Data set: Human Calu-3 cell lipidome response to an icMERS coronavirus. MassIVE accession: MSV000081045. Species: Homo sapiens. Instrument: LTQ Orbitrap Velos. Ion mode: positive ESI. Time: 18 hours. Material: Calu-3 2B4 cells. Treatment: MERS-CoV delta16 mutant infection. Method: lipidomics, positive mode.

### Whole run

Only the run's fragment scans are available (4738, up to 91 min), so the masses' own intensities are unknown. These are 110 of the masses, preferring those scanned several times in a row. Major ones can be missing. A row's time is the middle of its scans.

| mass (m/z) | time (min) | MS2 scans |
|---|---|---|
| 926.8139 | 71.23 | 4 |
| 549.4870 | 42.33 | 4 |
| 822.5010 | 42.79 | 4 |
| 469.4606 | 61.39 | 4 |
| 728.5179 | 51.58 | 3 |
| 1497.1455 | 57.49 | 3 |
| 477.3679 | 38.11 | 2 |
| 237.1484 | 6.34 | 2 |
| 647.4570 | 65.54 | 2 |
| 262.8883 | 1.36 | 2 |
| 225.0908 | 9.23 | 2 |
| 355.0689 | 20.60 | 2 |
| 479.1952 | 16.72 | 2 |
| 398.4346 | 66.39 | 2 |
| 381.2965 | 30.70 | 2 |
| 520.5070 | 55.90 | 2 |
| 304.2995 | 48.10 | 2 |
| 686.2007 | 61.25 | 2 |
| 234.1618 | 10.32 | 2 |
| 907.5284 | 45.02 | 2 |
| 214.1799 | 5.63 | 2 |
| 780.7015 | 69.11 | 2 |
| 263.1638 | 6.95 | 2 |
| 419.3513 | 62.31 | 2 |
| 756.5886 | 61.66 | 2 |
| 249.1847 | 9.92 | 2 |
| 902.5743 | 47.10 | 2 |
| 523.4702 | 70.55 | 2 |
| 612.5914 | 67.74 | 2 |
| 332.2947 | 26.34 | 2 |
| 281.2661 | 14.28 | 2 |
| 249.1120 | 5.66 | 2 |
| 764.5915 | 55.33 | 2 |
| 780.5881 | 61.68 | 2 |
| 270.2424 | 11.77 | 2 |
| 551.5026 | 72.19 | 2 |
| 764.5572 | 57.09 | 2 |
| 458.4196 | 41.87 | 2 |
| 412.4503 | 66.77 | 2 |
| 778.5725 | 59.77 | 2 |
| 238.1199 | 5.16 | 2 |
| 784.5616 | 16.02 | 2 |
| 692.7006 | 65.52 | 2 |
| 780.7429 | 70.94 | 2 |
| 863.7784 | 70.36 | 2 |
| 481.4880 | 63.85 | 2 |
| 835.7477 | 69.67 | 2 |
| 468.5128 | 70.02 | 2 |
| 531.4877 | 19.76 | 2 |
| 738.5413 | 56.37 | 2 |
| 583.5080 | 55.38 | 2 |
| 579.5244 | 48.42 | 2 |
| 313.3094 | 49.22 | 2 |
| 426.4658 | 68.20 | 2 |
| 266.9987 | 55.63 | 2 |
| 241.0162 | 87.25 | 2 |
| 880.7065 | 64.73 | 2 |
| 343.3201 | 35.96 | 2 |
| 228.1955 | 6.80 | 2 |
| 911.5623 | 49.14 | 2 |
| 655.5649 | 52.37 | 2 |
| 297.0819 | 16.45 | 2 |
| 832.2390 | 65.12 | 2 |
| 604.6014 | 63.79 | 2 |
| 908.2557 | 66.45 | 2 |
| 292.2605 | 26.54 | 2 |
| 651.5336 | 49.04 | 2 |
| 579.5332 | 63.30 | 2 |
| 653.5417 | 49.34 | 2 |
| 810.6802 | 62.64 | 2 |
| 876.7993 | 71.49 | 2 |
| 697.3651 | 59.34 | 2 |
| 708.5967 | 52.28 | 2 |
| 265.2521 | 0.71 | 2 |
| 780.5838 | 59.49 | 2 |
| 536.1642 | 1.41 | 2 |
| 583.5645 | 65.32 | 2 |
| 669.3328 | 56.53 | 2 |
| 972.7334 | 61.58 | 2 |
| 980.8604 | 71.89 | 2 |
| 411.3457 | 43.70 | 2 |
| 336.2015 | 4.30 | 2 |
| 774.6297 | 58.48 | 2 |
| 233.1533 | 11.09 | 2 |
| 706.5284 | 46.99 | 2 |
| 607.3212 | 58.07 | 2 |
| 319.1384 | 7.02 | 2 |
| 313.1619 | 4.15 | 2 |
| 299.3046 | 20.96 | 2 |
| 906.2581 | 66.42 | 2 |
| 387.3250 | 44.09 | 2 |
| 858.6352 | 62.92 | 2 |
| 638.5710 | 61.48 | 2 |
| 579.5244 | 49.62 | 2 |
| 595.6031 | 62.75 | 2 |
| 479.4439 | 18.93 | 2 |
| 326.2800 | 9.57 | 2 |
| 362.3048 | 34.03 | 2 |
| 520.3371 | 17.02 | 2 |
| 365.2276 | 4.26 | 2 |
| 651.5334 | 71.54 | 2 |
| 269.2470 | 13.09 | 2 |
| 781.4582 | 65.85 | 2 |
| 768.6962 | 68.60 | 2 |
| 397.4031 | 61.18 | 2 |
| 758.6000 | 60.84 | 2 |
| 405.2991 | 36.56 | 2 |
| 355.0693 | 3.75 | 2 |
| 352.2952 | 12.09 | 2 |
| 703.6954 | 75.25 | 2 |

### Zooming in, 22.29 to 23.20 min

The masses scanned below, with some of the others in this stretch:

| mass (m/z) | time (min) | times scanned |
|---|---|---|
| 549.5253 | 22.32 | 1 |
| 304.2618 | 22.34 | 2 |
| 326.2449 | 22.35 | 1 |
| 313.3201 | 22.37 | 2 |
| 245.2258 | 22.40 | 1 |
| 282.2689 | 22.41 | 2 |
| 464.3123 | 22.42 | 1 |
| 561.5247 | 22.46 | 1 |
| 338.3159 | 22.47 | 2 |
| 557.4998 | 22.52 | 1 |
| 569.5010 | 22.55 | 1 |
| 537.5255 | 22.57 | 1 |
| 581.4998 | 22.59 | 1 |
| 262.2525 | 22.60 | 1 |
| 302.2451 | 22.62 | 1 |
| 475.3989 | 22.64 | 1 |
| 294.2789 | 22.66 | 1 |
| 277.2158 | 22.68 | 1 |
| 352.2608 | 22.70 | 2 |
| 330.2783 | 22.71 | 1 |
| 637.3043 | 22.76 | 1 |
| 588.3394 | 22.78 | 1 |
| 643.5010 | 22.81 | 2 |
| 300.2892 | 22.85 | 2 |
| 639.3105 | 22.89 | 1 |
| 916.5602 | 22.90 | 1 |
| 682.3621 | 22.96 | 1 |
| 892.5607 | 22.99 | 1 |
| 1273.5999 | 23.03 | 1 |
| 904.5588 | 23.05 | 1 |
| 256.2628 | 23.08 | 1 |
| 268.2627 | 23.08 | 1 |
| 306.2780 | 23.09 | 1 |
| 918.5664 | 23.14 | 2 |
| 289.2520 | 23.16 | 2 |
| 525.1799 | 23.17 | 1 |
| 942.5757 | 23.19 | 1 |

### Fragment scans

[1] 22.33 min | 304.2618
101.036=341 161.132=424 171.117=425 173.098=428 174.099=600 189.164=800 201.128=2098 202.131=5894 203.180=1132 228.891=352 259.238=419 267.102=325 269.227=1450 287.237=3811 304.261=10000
Mass differences fit NH3 to 287.237. Small ions: 161.132 C12H17+. Formula: undetermined. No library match.

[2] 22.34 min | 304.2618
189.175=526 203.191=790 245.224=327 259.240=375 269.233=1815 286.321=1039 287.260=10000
Tentative composition C20H34NO+. This scan alone may not settle the call.
Fragment ions:
- m/z 287.260 C20H33N+•

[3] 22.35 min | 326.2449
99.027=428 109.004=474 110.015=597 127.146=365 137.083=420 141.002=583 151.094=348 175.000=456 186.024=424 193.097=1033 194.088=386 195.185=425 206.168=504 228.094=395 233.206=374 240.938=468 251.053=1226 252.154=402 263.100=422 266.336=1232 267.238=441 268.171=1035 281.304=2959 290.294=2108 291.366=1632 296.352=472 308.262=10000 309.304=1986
Composition C20H33NNaO+; not identified further. This ion alone may not settle the call. Some main peaks are unassigned, so the spectrum may be mixed.

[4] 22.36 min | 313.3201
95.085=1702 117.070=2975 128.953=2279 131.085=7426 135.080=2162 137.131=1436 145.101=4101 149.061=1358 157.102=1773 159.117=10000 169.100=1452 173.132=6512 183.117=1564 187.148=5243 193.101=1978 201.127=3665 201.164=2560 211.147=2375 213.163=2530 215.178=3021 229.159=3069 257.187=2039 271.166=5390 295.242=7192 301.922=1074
Tentative composition C19H41N2O+. This scan alone may not settle the call.

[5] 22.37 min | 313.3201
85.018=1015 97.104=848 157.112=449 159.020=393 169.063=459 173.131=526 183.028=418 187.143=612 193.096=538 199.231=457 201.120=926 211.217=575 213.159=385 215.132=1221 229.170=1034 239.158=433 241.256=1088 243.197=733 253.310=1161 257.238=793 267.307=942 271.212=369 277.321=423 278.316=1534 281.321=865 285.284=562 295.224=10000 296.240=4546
Tentative composition C19H41N2O+. This scan alone may not settle the call. Some main peaks are unassigned, so the spectrum may be mixed.

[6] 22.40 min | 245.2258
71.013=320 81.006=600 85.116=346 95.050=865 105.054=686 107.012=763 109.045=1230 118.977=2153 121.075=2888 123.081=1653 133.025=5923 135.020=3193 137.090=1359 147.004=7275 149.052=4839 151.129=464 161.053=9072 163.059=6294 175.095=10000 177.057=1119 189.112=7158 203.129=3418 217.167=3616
Formula: undetermined. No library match.

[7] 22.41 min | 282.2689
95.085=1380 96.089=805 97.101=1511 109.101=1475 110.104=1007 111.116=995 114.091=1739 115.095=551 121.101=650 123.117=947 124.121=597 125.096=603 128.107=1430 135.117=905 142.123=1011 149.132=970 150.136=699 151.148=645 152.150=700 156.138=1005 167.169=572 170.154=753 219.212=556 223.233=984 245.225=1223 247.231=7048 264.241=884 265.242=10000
Mass differences fit NH3 to 265.242, H2O + NH3 to 247.231. Formula: undetermined. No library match.

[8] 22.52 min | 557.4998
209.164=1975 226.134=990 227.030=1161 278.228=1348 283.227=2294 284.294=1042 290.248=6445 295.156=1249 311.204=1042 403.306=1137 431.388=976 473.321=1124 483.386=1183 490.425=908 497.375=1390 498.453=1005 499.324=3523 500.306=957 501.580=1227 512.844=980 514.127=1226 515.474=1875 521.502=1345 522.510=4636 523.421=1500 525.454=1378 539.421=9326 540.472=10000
Tentative composition C34H66N2NaO2+. This ion alone may not settle the call.

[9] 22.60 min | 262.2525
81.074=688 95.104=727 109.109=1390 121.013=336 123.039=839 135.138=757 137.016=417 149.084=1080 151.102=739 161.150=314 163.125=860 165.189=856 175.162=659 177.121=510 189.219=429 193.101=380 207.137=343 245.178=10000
Composition C18H32N+; not identified further. This scan alone may not settle the call. Some main peaks are unassigned, so the spectrum may be mixed.

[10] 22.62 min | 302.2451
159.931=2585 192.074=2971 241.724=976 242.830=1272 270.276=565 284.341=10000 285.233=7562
Composition C18H33NNaO+; not identified further. This ion alone may not settle the call. Some main peaks are unassigned, so the spectrum may be mixed.

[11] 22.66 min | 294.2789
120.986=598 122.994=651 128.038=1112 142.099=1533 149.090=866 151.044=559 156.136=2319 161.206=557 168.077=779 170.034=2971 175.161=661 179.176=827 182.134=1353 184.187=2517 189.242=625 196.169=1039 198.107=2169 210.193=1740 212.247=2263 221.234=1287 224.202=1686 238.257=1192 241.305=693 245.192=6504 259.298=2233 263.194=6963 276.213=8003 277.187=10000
Composition C19H36NO+; not identified further. This scan alone may not settle the call. Some main peaks are unassigned, so the spectrum may be mixed.

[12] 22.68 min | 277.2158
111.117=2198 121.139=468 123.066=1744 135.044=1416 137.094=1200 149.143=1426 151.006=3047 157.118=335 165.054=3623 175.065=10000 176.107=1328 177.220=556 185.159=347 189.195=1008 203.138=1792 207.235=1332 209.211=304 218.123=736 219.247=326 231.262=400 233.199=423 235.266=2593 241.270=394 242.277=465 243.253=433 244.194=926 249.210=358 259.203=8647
Composition C18H29O2+; not identified further. This scan alone may not settle the call. Some main peaks are unassigned, so the spectrum may be mixed.

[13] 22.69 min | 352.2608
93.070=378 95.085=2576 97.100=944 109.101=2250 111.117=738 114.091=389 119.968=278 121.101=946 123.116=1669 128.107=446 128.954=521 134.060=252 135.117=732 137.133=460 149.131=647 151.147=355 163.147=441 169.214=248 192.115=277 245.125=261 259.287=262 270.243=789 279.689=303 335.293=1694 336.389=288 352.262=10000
A weak lead: FA 22:5 amide, C22H35NO, [M+Na]+. This ion alone may not settle the call.
Fragment ions:
- m/z 93.070 C7H9+
- m/z 95.085 C7H11+
- m/z 97.100 C7H13+
- m/z 109.101 C8H13+
- m/z 111.117 C8H15+
- m/z 114.091 C6H12NO+
- m/z 121.101 C9H13+
- m/z 123.116 C9H15+
- m/z 128.107 C7H14NO+
- m/z 134.060 C8H8NO+
- m/z 135.117 C10H15+
- m/z 137.133 C10H17+
- m/z 149.131 C11H17+
- m/z 151.147 C11H19+
- m/z 352.262 precursor

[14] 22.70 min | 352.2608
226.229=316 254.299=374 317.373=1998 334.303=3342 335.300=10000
Composition C22H35NNaO+; not identified further. This ion alone may not settle the call. Some main peaks are unassigned, so the spectrum may be mixed.

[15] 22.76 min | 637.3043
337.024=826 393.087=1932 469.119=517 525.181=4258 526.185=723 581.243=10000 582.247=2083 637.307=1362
Tentative composition C33H51O8P2+.
Fragment ions:
- m/z 337.024 C11H15O8P2+
- m/z 393.087 C15H23O8P2+
- m/z 469.119 C21H27O8P2+
- m/z 525.181 C25H35O8P2+
- m/z 581.243 C29H43O8P2+ (loss of C4H8)
- m/z 637.307 precursor
Ranked candidates for C33H50O8P2 [M+H]+:
- CC(C)(C)c1ccc(OP2(=O)OCC3(CO2)COP(=O)(Oc2ccc(C(C)(C)C)cc2C(C)(C)C)OC3)c(C(C)(C)C)c1 (0.29)
- other (0.71)

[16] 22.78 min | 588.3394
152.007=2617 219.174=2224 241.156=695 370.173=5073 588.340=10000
Likely CC(C)(C)c1cc(Cn2c(=O)[nH]c(=O)n(Cc3cc(C(C)(C)C)c(O)c(C(C)(C)C)c3)c2=O)cc(C(C)(C)C)c1O (C33H47N3O5, [M+Na]+). Likely class: Benzene and substituted derivatives.
Fragment ions:
- m/z 152.007 C3H3N3NaO3+
- m/z 219.174 C15H23O+ (piece *Cc1cc(C(C)(C)C)c(O)c(C(C)(C)C)c1)
- m/z 241.156 C15H22NaO+
- m/z 370.173 C18H25N3NaO4+
- m/z 588.340 precursor
Ranked candidates for C33H47N3O5 [M+Na]+:
- CC(C)(C)c1cc(Cn2c(=O)[nH]c(=O)n(Cc3cc(C(C)(C)C)c(O)c(C(C)(C)C)c3)c2=O)cc(C(C)(C)C)c1O (0.75)
- other (0.25)

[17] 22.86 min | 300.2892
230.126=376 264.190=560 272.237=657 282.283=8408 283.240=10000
Composition C18H38NO2+; not identified further. Some main peaks are unassigned, so the spectrum may be mixed.

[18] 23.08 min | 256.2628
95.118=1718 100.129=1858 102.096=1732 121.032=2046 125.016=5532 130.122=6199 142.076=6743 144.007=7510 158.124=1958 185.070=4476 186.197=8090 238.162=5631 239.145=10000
Tentative composition C16H34NO+. This scan alone may not settle the call.

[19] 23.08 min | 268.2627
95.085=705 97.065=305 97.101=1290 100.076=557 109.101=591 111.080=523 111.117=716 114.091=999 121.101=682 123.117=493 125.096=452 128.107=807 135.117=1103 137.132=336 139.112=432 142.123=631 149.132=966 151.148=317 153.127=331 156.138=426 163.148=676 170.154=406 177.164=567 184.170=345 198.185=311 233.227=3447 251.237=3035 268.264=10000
Probably FA 17:1 amide, C17H33NO, as [M+H]+.
Fragment ions:
- m/z 95.085 C7H11+
- m/z 97.065 C6H9O+
- m/z 97.101 C7H13+
- m/z 100.076 C5H10NO+
- m/z 109.101 C8H13+
- m/z 111.080 C7H11O+
- m/z 111.117 C8H15+
- m/z 114.091 C6H12NO+
- m/z 121.101 C9H13+
- m/z 123.117 C9H15+
- m/z 125.096 C8H13O+
- m/z 128.107 C7H14NO+
- m/z 135.117 C10H15+
- m/z 137.132 C10H17+
- m/z 139.112 C9H15O+
- m/z 142.123 C8H16NO+
- m/z 151.148 C11H19+
- m/z 153.127 C10H17O+
- m/z 156.138 C9H18NO+
- m/z 170.154 C10H20NO+ (loss of C7H14)
- m/z 184.170 C11H22NO+ (loss of C6H12)
- m/z 198.185 C12H24NO+ (loss of C5H10)
- m/z 233.227 C17H29+ (loss of H2O + NH3)
- m/z 251.237 C17H31O+ (loss of NH3)
- m/z 268.264 precursor

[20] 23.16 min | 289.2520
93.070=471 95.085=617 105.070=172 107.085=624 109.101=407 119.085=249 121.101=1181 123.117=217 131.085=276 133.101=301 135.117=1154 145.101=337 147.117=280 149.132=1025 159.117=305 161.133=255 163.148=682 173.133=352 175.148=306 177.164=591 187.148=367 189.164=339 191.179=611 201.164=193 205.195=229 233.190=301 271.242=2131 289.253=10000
Ion C20H33O+, likely [M+H-H2O]+ of C20H34O2; structure open. Likely class: Fatty Acyls.
Fragment ions:
- m/z 93.070 C7H9+
- m/z 95.085 C7H11+
- m/z 105.070 C8H9+
- m/z 107.085 C8H11+
- m/z 109.101 C8H13+
- m/z 119.085 C9H11+
- m/z 121.101 C9H13+
- m/z 123.117 C9H15+
- m/z 131.085 C10H11+
- m/z 133.101 C10H13+
- m/z 135.117 C10H15+
- m/z 145.101 C11H13+
- m/z 147.117 C11H15+
- m/z 149.132 C11H17+
- m/z 159.117 C12H15+
- m/z 161.133 C12H17+
- m/z 163.148 C12H19+
- m/z 173.133 C13H17+
- m/z 175.148 C13H19+
- m/z 177.164 C13H21+
- m/z 187.148 C14H19+
- m/z 189.164 C14H21+
- m/z 191.179 C14H23+ (loss of C6H10O)
- m/z 201.164 C15H21+ (loss of C5H12O)
- m/z 205.195 C15H25+ (loss of C5H8O)
- m/z 233.190 C16H25O+ (loss of C4H8)
- m/z 271.242 C20H31+ (loss of H2O)
- m/z 289.253 precursor

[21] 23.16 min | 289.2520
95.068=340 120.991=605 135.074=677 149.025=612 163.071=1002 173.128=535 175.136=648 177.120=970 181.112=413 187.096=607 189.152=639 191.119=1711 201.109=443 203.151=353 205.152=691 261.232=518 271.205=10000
Composition C20H33O+; not identified further. This scan alone may not settle the call. Some main peaks are unassigned, so the spectrum may be mixed.

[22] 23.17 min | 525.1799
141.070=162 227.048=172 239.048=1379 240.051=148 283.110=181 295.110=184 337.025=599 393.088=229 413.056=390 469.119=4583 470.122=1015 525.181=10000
Ion C25H35O8P2+, likely [M+H]+ of C25H34O8P2; structure open.
Fragment ions:
- m/z 239.048 C11H12O4P+
- m/z 295.110 C15H20O4P+
- m/z 337.025 C11H15O8P2+
- m/z 413.056 C17H19O8P2+
- m/z 469.119 C21H27O8P2+ (loss of C4H8)
- m/z 525.181 precursor
Ranked candidates for C25H34O8P2 [M+H]+:
- CC(C)(C)c1ccc(OP2(=O)OCC3(CO2)COP(=O)(Oc2ccc(C(C)(C)C)cc2)OC3)cc1 (in silico) (0.12)
- CC(C)(C)c1ccccc1OP1(=O)OCC2(CO1)COP(=O)(Oc1ccccc1C(C)(C)C)OC2 (in silico) (0.05)
- other (0.83)

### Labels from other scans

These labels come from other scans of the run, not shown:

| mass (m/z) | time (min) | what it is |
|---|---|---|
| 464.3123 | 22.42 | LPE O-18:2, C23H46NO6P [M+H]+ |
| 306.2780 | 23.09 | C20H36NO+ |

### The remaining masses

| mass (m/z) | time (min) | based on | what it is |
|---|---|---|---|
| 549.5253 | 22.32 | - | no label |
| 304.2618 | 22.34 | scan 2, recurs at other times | tentatively C20H34NO+ (perhaps background, or a peak's tail) |
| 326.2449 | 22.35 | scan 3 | probably C20H33NNaO+ (the spectrum may be mixed) |
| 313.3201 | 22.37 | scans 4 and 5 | tentatively C19H41N2O+ |
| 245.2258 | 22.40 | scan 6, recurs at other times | no label (perhaps background, or a peak's tail) |
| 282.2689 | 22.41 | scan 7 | no label |
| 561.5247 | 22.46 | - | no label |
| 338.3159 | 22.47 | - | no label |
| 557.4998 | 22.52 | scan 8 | tentatively C34H66N2NaO2+ |
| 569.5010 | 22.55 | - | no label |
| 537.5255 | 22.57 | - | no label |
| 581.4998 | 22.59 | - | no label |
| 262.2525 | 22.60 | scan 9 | probably C18H32N+ (the spectrum may be mixed) |
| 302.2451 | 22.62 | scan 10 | probably C18H33NNaO+ (the spectrum may be mixed) |
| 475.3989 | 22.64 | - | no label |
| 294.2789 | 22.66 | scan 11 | probably C19H36NO+ (the spectrum may be mixed) |
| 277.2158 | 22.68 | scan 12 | probably C18H29O2+ (the spectrum may be mixed) |
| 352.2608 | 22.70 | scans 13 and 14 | tentatively FA 22:5 amide, C22H35NO [M+Na]+ |
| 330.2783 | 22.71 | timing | probably [M+H]+ of the molecule that gives 352.2608 (tentatively FA 22:5 amide) |
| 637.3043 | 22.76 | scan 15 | tentatively C33H51O8P2+ |
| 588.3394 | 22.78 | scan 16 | likely CC(C)(C)c1cc(Cn2c(=O)[nH]c(=O)n(Cc3cc(C(C)(C)C)c(O)c(C(C)(C)C)c3)c2=O)cc(C(C)(C)C)c1O, C33H47N3O5 [M+Na]+, usually a lab contaminant |
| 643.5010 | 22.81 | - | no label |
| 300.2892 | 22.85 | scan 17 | probably C18H38NO2+ (the spectrum may be mixed) |
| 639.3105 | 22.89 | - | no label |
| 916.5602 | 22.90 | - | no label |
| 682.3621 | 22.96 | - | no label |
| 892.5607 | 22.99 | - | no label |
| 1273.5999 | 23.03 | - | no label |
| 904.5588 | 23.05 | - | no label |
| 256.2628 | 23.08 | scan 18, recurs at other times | tentatively C16H34NO+ (perhaps background, or a peak's tail) |
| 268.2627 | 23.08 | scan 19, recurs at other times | likely FA 17:1 amide, C17H33NO [M+H]+, usually a lab contaminant (perhaps background, or a peak's tail) |
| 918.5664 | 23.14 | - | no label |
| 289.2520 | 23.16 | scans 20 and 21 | probably C20H34O2 [M+H-H2O]+ |
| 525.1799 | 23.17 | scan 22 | probably C25H34O8P2 [M+H]+ |
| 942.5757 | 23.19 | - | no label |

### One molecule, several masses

- At 22.70 min, 2 masses probably come from one molecule, tentatively FA 22:5 amide (C22H35NO): 352.2608 [M+Na]+ and 330.2783 [M+H]+.